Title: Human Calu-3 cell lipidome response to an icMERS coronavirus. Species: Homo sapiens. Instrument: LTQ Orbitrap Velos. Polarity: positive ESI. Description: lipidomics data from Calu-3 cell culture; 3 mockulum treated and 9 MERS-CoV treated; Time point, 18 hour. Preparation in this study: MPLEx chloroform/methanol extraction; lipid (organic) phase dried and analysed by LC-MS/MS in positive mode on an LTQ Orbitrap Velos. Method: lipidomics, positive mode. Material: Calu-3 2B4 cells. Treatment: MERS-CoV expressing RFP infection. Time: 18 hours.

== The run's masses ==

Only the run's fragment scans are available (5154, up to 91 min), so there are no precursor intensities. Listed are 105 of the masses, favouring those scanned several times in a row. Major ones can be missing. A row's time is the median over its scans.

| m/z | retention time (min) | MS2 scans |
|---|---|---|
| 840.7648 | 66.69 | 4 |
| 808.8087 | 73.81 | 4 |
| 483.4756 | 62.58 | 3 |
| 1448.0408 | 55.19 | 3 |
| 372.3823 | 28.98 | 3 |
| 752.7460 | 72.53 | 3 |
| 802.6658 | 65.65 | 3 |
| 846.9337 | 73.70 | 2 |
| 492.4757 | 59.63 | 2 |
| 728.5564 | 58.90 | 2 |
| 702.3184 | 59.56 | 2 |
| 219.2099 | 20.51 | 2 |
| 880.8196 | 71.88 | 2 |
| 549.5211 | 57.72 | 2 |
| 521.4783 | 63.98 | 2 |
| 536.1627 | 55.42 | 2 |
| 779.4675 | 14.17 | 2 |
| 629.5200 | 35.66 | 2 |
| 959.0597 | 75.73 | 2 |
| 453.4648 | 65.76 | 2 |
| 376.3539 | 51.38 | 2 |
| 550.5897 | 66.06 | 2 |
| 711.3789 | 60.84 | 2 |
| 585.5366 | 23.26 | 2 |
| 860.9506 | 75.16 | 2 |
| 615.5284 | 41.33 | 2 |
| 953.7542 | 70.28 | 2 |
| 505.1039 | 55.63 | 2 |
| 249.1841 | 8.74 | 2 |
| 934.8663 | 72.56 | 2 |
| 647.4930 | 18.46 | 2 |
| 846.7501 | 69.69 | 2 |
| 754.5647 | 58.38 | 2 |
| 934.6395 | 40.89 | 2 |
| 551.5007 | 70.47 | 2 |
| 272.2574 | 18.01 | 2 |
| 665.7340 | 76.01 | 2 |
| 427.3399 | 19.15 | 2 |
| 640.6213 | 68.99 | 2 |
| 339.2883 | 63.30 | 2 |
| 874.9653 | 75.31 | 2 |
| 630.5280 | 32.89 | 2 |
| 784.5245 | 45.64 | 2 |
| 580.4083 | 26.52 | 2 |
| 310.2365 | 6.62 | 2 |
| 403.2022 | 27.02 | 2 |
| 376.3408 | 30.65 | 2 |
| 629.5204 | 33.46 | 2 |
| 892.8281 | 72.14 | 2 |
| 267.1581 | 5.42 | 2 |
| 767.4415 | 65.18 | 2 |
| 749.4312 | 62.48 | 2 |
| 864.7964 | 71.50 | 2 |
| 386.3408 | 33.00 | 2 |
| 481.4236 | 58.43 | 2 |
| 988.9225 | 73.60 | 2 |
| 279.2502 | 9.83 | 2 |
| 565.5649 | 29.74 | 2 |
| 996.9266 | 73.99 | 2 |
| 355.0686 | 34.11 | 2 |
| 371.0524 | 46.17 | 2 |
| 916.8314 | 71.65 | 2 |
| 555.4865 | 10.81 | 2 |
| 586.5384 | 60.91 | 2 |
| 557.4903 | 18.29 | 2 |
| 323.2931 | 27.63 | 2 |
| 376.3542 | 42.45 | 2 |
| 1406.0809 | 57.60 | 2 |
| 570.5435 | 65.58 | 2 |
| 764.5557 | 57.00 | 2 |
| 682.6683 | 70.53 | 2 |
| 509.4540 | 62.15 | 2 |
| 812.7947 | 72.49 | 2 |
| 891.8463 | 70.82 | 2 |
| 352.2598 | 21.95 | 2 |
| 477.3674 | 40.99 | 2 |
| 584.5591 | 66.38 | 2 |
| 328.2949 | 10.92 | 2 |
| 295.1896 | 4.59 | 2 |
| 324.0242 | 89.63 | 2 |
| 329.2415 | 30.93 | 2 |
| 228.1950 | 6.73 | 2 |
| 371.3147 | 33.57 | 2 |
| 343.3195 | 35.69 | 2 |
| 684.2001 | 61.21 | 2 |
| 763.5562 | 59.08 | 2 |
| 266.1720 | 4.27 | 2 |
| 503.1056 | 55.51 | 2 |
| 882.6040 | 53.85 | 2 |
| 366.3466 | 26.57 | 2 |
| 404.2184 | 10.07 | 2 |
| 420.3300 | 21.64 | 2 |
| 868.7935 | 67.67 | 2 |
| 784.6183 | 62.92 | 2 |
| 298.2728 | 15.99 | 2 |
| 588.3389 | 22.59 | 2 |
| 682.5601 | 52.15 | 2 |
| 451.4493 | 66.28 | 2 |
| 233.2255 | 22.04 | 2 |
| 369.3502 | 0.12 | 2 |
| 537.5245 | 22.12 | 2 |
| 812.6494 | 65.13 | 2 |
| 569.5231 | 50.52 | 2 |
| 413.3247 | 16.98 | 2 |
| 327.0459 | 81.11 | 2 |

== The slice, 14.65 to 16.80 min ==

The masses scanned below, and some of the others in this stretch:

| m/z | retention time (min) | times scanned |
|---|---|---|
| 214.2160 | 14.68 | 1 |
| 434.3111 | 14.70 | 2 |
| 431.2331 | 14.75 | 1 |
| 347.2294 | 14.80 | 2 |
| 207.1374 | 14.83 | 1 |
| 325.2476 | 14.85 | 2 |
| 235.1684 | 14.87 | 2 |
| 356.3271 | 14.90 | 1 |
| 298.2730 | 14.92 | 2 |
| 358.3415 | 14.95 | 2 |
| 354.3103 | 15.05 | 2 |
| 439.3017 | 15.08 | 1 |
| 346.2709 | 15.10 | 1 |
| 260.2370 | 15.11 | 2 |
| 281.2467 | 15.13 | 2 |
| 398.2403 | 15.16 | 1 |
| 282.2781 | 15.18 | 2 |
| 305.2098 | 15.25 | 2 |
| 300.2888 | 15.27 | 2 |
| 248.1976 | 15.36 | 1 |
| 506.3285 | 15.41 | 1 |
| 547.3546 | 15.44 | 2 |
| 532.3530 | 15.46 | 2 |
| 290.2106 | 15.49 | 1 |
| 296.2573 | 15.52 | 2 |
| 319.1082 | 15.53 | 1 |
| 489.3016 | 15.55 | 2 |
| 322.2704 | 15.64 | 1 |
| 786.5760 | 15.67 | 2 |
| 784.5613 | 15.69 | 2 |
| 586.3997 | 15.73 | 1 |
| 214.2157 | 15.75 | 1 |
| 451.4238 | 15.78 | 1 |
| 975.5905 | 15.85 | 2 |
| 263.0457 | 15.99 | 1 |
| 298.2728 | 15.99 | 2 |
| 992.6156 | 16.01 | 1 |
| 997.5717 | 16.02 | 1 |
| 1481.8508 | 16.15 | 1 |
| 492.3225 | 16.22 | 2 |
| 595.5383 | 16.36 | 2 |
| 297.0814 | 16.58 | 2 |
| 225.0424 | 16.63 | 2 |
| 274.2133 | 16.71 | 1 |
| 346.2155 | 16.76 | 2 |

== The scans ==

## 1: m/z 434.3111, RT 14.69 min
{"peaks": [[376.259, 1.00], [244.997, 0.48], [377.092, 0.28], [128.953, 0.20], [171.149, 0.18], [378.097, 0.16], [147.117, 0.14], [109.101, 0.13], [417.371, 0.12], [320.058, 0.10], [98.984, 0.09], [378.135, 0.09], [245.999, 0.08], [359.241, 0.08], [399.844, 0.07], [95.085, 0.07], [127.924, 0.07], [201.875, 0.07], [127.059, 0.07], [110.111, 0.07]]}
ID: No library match. No confident formula. By mass alone: 147.117 C11H15+, 109.101 C8H13+.

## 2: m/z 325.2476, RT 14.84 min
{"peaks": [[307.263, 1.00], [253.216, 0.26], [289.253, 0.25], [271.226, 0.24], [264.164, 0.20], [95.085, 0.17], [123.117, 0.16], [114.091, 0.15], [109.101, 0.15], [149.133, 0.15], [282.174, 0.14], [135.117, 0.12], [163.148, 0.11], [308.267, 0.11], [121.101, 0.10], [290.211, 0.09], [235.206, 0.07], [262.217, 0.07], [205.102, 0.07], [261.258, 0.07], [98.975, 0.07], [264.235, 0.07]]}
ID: Best ion formula, uncertain: C18H33N2O3+. A better scan would help confirm this.

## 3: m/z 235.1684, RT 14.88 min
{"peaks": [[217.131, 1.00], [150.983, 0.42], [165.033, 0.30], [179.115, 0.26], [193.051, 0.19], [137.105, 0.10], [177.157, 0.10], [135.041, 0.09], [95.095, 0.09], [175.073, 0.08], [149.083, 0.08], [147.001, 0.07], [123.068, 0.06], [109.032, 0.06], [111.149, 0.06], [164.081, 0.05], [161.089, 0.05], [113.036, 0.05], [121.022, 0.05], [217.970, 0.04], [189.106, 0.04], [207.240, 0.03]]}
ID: The ion is C15H23O2+. A better scan would help confirm this. Much of the strong signal is not assigned to this ion.

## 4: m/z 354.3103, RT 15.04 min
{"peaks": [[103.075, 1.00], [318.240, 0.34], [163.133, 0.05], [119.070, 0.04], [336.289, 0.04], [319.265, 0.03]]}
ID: Likely siloxane background ion. A better scan would help confirm this.

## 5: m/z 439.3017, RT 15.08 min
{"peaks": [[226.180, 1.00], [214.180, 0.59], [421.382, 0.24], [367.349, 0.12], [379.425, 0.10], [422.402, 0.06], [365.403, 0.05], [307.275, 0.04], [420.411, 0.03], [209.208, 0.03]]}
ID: Tentatively Inogatran, NC(N)=NCCCNC(=O)C1CCCCN1C(=O)C(CC1CCCCC1)NCC(=O)O or a related isomer (C21H38N6O4, [M+H]+).
Fragment ions:
  214.180 C12H24NO2+
  226.180 C13H24NO2+
  307.275 C19H35N2O+

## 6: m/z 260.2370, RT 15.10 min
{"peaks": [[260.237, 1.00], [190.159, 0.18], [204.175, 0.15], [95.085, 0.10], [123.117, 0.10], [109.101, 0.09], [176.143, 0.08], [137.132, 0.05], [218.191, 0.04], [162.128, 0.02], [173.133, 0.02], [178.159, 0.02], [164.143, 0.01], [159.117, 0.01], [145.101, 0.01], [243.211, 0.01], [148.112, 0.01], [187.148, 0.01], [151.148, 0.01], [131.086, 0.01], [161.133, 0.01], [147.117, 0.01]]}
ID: Tentatively octadeca-9,12,15-trienenitrile, CCC=CCC=CCC=CCCCCCCCC#N or a related isomer (C18H29N, [M+H]+).
Fragment ions:
  95.085 C7H11+
  109.101 C8H13+
  123.117 C9H15+
  131.086 C10H11+
  137.132 C10H17+
  145.101 C11H13+
  147.117 C11H15+
  148.112 C10H14N+
  151.148 C11H19+
  159.117 C12H15+
  161.133 C12H17+ (loss of C6H13N)
  162.128 C11H16N+ (loss of C7H14)
  164.143 C11H18N+ (loss of C7H12)
  173.133 C13H17+ (loss of C5H13N)
  176.143 C12H18N+ (loss of C6H12)
  178.159 C12H20N+ (loss of C6H10)
  187.148 C14H19+ (loss of C4H11N)
  190.159 C13H20N+ (loss of C5H10)
  204.175 C14H22N+ (loss of C4H8)
  218.191 C15H24N+ (loss of C3H6)
  243.211 C18H27+ (loss of NH3)
  260.237 C18H30N+ (precursor)

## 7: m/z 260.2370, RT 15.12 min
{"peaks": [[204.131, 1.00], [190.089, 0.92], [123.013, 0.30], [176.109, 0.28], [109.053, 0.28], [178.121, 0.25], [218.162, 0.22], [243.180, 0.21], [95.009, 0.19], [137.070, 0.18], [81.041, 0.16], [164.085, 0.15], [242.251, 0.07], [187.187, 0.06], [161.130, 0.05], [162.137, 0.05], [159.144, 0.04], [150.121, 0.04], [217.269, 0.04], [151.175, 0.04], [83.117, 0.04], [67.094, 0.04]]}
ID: The ion is C18H30N+. A better scan would help confirm this. Much of the strong signal is not assigned to this ion.

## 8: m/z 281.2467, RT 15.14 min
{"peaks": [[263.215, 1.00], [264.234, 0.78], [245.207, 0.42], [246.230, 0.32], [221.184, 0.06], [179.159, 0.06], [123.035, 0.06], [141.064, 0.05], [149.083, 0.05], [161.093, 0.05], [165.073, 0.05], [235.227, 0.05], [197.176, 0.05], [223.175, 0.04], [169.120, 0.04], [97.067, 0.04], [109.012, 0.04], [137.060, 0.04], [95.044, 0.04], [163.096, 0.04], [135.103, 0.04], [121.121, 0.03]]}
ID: The ion is C18H33O2+. A better scan would help confirm this. Much of the strong signal is not assigned to this ion.

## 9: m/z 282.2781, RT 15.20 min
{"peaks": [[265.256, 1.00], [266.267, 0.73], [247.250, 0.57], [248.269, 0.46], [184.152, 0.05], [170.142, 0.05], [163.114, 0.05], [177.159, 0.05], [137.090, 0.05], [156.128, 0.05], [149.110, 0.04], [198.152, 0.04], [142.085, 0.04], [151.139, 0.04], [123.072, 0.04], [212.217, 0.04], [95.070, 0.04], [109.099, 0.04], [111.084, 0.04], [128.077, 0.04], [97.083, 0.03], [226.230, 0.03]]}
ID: Best ion formula, uncertain: C18H36NO+. Much of the strong signal is not assigned to this ion.

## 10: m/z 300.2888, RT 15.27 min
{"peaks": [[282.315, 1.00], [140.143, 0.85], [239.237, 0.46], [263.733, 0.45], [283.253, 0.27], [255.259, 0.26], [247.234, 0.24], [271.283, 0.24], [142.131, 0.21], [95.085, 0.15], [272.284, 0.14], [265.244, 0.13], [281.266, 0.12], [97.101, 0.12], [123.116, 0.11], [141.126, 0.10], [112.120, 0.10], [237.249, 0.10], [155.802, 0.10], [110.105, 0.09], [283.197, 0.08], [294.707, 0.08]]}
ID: The ion is C18H38NO2+.

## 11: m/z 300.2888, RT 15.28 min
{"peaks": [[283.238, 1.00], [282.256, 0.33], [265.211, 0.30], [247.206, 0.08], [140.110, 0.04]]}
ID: The ion is C18H38NO2+. Much of the strong signal is not assigned to this ion.

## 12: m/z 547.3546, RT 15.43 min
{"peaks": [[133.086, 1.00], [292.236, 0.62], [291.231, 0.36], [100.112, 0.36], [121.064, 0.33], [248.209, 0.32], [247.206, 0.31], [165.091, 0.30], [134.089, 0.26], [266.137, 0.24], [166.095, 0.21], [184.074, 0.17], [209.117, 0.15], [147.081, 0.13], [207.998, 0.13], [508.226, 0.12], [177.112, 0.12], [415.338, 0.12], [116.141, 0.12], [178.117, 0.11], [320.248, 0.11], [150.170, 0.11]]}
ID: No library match. No confident formula. By mass alone: 133.086 C6H13O3+, 100.112 C6H14N+. Commonly read as 133.086 (polyethylene glycol unit), though other structures fit.

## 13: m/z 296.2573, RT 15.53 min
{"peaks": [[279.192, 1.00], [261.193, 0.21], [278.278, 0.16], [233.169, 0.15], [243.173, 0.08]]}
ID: The ion is C18H34NO2+. A better scan would help confirm this. Much of the strong signal is not assigned to this ion.

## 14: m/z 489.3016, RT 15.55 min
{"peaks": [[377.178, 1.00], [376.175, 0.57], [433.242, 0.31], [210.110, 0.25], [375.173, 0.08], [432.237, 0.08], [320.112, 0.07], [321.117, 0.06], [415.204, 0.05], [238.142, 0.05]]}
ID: Best ion formula, uncertain: C29H44O4P+. What was isolated is the M+2 isotope of that ion.

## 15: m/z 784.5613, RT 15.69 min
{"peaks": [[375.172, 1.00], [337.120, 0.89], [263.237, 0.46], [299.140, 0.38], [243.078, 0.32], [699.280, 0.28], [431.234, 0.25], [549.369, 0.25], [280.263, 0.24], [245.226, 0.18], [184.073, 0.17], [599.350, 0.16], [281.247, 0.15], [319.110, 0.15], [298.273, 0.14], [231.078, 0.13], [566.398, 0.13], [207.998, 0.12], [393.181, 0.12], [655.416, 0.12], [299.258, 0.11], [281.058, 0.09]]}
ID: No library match. No confident formula.

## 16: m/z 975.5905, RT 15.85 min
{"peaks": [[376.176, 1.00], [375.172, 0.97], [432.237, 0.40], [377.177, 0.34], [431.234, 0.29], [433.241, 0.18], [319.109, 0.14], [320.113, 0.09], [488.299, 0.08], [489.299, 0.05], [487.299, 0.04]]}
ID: Best ion formula, uncertain: C58H87O8P2+. What was isolated is the M+2 isotope of that ion.

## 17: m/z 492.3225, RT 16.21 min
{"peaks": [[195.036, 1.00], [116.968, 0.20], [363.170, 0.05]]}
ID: Best ion formula, uncertain: C28H47NO4P+. This ion alone may not settle the call.
Fragment ions:
  363.170 C20H28O4P+

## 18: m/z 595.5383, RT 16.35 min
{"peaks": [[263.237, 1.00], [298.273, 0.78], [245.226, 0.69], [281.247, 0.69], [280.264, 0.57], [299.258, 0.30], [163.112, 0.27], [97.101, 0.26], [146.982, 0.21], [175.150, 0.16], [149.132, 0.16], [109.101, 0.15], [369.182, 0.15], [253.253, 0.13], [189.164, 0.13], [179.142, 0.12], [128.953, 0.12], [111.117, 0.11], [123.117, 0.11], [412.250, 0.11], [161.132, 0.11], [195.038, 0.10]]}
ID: Best ion formula, uncertain: C36H71N2O4+. A better scan would help confirm this.
Fragment ions:
  97.101 C7H13+
  109.101 C8H13+
  111.117 C8H15+
  123.117 C9H15+
  149.132 C11H17+
  161.132 C12H17+
  163.112 C11H15O+
  189.164 C14H21+
  245.226 C18H29+
  253.253 C17H33O+
  263.237 C18H31O+
  280.264 C18H34NO+
  281.247 C18H33O2+
  298.273 C18H36NO2+
  299.258 C18H35O3+

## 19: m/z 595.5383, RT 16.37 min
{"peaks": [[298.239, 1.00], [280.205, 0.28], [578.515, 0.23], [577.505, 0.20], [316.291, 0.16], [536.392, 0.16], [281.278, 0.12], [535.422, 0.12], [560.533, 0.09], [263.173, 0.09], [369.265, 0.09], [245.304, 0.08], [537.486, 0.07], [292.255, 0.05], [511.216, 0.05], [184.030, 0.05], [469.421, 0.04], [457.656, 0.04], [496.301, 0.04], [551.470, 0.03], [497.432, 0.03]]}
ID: Best ion formula, uncertain: C36H71N2O4+.
Fragment ions:
  280.205 C20H26N+
  298.239 C17H32NO3+
  537.486 C34H65O4+ (loss of C2H6N2)
  577.505 C36H67NO4+•
  578.515 C36H68NO4+ (loss of NH3)

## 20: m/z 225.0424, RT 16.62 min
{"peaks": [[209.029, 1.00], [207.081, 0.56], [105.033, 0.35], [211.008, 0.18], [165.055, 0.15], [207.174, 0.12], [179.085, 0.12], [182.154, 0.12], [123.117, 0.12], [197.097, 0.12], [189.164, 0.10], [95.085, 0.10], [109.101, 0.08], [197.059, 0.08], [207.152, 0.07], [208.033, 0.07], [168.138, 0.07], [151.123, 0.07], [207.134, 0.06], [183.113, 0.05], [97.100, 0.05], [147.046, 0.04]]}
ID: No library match. No confident formula.

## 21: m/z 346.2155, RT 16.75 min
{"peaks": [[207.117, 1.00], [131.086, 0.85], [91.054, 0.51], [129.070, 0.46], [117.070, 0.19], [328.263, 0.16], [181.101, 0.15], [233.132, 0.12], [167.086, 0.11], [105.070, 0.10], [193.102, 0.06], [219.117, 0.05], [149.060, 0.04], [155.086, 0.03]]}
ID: Best ion formula, uncertain: C24H28NO+.
Fragment ions:
  91.054 C7H7+
  105.070 C8H9+
  117.070 C9H9+
  129.070 C10H9+
  131.086 C10H11+
  167.086 C13H11+
  181.101 C14H13+
  193.102 C15H13+
  207.117 C16H15+
  219.117 C17H15+
  233.132 C18H17+

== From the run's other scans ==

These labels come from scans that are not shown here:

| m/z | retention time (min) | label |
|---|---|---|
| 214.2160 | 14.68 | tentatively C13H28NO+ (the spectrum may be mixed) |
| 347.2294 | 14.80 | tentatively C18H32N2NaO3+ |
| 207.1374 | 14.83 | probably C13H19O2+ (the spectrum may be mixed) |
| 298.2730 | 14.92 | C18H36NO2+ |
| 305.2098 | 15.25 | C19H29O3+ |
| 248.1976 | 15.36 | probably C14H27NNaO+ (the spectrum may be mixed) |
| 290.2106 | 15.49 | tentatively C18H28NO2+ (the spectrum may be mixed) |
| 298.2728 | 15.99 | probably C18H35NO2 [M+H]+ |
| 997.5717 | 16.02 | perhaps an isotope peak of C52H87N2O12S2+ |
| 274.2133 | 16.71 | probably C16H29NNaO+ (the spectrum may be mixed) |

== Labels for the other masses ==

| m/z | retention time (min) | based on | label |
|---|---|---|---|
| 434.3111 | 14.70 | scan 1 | no label |
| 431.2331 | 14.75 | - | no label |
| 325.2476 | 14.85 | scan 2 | tentatively C18H33N2O3+ |
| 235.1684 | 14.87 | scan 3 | probably C15H23O2+ (the spectrum may be mixed) |
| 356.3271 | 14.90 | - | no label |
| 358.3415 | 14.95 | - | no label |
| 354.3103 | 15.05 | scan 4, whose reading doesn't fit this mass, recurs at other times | no label (perhaps background, or a peak's tail) |
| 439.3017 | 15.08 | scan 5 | tentatively Inogatran or an isomer, C21H38N6O4 [M+H]+ |
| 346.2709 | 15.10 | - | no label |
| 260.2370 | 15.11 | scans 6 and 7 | tentatively octadeca-9,12,15-trienenitrile or an isomer, C18H29N [M+H]+ |
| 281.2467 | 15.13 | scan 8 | probably C18H33O2+ (the spectrum may be mixed) |
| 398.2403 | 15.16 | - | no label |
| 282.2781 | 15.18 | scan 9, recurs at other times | tentatively C18H36NO+ (the spectrum may be mixed) (perhaps background, or a peak's tail) |
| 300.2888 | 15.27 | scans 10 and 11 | probably C18H38NO2+ |
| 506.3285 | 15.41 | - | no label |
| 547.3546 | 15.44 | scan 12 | no label |
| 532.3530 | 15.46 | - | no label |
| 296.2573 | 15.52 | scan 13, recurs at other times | probably C18H34NO2+ (the spectrum may be mixed) (perhaps background, or a peak's tail) |
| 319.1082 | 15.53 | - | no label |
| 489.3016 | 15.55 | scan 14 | perhaps an isotope peak of C29H44O4P+ |
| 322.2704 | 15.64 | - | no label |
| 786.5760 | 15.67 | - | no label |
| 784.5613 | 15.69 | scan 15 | no label |
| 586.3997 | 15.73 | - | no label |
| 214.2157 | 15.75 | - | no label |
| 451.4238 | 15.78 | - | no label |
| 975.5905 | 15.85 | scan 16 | perhaps an isotope peak of C58H87O8P2+ |
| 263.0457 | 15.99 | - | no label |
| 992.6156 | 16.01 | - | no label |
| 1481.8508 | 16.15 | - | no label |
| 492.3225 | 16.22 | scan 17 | tentatively C28H47NO4P+ |
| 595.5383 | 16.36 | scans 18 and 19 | tentatively C36H71N2O4+ |
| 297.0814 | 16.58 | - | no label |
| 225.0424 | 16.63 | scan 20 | no label |
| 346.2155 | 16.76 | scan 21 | tentatively C24H28NO+ |